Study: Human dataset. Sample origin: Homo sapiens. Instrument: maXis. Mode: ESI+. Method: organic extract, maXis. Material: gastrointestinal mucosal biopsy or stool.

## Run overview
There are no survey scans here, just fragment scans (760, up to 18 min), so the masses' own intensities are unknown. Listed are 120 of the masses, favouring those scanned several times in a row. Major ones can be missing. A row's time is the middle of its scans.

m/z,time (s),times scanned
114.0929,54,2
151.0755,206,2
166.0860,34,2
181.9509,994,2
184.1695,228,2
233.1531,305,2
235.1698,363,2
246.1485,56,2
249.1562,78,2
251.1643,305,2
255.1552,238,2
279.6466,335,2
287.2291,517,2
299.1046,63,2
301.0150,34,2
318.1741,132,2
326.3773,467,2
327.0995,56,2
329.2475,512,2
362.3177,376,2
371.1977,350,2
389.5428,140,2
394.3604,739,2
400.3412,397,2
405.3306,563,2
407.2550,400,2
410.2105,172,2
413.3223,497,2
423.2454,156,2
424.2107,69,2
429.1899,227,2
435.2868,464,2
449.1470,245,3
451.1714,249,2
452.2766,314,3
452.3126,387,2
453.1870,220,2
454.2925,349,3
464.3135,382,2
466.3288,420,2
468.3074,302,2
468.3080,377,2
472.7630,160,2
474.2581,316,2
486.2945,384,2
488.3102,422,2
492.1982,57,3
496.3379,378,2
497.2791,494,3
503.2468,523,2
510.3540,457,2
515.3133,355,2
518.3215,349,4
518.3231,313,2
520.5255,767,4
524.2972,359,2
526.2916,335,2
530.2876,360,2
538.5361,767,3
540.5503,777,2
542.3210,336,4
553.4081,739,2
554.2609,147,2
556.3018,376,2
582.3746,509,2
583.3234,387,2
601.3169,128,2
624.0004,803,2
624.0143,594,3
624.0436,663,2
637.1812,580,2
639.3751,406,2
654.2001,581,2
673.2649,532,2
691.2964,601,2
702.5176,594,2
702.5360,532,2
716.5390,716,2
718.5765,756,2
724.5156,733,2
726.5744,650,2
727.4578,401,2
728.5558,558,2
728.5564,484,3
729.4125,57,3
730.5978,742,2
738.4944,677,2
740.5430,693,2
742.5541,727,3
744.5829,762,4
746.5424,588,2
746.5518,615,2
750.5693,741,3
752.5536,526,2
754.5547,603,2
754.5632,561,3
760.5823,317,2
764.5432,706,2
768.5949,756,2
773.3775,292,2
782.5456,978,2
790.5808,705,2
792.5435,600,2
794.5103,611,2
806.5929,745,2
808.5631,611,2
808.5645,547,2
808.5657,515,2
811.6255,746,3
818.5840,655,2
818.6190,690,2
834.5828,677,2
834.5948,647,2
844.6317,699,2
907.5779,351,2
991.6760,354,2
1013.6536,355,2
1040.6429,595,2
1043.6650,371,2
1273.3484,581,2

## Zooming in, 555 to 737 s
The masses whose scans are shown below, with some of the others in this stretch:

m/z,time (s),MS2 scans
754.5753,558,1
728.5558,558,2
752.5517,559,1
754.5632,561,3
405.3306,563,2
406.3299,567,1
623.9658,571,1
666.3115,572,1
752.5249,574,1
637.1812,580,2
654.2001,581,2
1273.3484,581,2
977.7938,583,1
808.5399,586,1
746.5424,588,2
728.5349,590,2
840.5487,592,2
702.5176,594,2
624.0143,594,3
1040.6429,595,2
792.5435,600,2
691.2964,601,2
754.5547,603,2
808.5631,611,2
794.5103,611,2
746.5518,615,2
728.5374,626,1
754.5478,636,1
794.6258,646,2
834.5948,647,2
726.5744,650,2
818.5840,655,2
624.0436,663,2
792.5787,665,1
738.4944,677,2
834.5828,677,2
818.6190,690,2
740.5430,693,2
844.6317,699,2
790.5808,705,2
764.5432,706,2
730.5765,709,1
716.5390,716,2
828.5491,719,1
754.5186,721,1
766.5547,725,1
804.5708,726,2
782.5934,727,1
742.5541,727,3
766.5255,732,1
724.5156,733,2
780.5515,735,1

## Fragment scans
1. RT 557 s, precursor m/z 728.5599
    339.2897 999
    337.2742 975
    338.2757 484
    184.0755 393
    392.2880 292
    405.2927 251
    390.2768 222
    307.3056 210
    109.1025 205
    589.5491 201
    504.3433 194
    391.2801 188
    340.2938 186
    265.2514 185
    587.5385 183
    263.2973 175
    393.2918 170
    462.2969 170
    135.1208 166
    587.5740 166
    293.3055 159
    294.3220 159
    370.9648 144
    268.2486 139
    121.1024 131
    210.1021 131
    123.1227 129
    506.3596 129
Composition C41H79NO7P+; not identified further.

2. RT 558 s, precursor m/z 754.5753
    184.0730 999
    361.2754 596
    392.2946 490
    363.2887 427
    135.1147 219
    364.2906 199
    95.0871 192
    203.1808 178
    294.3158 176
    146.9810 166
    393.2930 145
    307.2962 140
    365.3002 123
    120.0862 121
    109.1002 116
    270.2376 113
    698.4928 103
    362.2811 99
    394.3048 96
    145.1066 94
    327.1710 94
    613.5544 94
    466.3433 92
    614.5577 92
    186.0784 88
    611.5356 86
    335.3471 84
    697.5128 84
Composition C43H81NO7P+; not identified further. (p = 0.93).
Assigned peaks: m/z 109.1002 C8H13+ | m/z 184.0730 C5H15NO4P+ | m/z 294.3158 C20H40N+ | m/z 327.1710 C17H28O4P+ | m/z 363.2887 C23H39O3+ | m/z 392.2946 C27H38NO+ | m/z 466.3433 C27H49NO3P+ | m/z 613.5544 C41H73O3+ | m/z 697.5128 C40H74O7P+ (C3H7N lost)

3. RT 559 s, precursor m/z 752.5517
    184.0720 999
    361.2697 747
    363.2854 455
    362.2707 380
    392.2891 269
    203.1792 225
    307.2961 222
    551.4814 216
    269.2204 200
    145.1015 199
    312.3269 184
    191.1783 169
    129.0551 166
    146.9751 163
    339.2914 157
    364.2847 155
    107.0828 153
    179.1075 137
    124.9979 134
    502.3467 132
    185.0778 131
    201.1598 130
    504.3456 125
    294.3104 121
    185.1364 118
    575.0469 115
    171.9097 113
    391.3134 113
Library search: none. No confident formula. By mass alone: 145.1015 C11H13+, 129.0551 C6H9O3+.

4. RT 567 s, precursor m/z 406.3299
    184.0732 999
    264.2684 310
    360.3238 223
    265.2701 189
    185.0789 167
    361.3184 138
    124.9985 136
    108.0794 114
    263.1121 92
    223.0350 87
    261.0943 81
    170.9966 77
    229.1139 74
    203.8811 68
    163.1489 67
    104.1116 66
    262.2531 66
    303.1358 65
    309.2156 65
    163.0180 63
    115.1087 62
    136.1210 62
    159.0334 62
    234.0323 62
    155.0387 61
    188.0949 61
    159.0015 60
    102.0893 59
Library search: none. No confident formula. Neutral losses: CH2O2 to 360.3238.

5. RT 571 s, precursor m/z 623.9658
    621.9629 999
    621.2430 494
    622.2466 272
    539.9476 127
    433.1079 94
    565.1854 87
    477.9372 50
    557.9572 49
Likely inorganic or metal-containing ion. (p = 0.80)

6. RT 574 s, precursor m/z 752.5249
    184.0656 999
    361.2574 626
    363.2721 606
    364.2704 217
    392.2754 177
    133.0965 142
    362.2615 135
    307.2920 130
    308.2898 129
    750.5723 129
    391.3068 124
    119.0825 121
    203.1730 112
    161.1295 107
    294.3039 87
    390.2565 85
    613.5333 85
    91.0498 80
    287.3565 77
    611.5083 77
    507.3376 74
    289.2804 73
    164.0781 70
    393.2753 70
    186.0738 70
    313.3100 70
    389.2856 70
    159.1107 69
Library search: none. No confident formula. By mass alone: 133.0965 C5H13N2O2+.

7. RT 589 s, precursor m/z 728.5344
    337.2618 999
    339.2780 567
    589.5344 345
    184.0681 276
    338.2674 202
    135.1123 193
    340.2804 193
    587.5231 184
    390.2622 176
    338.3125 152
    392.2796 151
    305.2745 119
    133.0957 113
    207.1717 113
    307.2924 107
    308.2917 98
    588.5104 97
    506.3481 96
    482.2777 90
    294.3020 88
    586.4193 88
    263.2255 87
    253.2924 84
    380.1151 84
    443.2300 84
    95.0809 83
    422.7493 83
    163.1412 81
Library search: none. No confident formula. By mass alone: 135.1123 C5H15N2O2+.

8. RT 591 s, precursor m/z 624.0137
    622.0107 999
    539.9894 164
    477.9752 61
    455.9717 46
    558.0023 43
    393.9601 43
Likely inorganic or metal-containing ion. (p = 0.80)

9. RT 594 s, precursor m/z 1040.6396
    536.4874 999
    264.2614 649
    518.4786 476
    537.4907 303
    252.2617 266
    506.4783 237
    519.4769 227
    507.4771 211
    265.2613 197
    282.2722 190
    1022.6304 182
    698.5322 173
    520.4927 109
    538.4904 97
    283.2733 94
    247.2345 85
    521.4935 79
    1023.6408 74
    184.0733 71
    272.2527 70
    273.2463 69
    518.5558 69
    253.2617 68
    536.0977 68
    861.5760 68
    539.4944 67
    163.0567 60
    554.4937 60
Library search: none. No confident formula. Neutral losses: H2O to 1022.6304.

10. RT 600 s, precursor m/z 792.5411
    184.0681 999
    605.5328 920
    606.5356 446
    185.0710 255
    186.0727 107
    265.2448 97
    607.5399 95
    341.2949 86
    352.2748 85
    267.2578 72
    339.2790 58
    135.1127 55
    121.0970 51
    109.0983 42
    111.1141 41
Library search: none. No confident formula. By mass alone: 135.1127 C5H15N2O2+, 121.0970 C4H13N2O2+.

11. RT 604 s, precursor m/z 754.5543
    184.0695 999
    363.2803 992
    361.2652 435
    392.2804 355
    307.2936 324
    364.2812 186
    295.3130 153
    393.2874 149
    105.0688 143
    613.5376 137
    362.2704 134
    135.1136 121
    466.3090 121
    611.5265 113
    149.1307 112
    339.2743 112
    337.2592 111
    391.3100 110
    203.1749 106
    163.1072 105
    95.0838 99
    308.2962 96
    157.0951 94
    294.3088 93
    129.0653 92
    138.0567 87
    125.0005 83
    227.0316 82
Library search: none. No confident formula. Neutral losses: C2H8NO4P to 613.5376. By mass alone: 163.1072 C6H15N2O3+, 129.0653 C5H9N2O2+.

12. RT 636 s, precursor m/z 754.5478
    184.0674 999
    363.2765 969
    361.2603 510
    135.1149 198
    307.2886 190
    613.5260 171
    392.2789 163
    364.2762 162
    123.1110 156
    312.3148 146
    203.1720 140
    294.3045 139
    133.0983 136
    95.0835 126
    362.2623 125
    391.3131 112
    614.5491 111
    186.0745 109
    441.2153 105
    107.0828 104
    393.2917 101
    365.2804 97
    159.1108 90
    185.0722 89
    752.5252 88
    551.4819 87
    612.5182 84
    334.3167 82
Ion formula probably C41H77N3O7P+.

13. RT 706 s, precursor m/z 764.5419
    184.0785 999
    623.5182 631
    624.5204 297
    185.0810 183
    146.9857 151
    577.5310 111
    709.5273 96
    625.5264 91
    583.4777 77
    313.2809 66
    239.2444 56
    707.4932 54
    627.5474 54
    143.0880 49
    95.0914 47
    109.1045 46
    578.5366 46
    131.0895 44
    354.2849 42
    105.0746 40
Ion formula probably C40H79NO10P+. This scan alone may not settle the call.

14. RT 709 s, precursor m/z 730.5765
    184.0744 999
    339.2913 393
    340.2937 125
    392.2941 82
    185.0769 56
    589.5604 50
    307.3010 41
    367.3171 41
Composition C41H81NO7P+; not identified further. This scan alone may not settle the call.

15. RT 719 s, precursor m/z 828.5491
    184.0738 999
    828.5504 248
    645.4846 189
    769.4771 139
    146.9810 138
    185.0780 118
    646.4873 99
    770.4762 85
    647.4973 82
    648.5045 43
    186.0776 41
Ion formula probably C48H79NO8P+. (p = 0.61).
Assigned peaks: m/z 184.0738 C5H15NO4P+ | m/z 769.4771 C45H70O8P+ (C3H9N lost) | m/z 770.4762 C44H69NO8P+ (C4H10 lost) | m/z 828.5504 precursor

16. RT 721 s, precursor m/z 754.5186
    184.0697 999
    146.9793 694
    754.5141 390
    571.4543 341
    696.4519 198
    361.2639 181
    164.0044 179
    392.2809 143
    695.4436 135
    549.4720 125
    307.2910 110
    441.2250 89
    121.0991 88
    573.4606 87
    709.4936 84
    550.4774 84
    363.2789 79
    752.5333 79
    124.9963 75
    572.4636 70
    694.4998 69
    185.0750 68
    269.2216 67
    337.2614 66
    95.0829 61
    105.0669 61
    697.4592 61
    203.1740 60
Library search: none. No confident formula. Neutral losses: C3H9N to 695.4436.

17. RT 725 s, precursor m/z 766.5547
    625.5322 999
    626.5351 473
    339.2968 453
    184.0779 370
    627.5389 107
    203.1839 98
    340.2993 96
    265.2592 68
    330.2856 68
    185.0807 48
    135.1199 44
Ion formula probably C40H81NO10P+. This scan alone may not settle the call. (p = 0.74).
Assigned peaks: m/z 625.5322 C38H74O4P+

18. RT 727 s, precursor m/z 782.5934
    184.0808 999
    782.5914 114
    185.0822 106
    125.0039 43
Ion formula probably C45H83NO7P+. The selected precursor is its M+2 isotope peak.

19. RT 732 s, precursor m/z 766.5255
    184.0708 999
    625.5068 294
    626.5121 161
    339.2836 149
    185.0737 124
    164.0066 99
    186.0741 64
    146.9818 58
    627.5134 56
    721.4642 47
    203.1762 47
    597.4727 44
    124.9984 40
Ion formula probably C43H75NO8P+. The selected precursor is its M+2 isotope peak.

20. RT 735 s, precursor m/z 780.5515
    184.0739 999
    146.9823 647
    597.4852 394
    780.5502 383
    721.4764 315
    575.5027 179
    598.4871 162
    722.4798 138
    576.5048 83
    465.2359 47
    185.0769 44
Ion formula probably C42H80NNaO8P+. (p = 0.62). Likely class: Glycerophospholipids.
Assigned peaks: m/z 146.9823 C2H5NaO4P+ | m/z 465.2359 C23H39NaO6P+ | m/z 721.4764 C39H71NaO8P+ (C3H9N lost) | m/z 780.5502 precursor

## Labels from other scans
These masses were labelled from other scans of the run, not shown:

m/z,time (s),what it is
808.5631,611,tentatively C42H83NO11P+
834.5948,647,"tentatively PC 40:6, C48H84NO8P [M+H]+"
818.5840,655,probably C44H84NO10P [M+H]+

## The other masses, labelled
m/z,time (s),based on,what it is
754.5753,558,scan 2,C43H81NO7P+
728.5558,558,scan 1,probably C41H79NO7P+
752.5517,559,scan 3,unassigned
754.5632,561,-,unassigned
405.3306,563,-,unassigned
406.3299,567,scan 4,unassigned
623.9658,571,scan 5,probably an inorganic or metal-containing ion
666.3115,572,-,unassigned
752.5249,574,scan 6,unassigned
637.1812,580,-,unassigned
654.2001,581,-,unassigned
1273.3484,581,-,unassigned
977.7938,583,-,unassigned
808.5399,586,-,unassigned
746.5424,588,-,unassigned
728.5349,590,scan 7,unassigned
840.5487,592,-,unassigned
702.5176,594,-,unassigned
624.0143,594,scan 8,probably an inorganic or metal-containing ion
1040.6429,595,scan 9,unassigned
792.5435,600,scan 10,unassigned
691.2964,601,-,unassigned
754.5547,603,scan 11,unassigned
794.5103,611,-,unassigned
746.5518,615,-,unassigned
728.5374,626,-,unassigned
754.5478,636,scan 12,tentatively C41H77N3O7P+
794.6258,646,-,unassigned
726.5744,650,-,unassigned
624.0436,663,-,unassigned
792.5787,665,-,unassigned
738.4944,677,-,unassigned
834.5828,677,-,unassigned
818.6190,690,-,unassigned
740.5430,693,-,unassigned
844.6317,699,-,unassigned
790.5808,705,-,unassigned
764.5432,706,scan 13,tentatively C40H79NO10P+
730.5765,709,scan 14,probably C41H81NO7P+
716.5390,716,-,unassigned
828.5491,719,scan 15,tentatively C48H79NO8P+
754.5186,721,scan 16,unassigned
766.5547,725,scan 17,tentatively C40H81NO10P+
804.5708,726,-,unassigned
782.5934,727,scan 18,perhaps an isotope peak of C45H83NO7P+
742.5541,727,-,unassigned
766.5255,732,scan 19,perhaps an isotope peak of C43H75NO8P+
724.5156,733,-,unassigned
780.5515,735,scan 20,tentatively C42H80NNaO8P+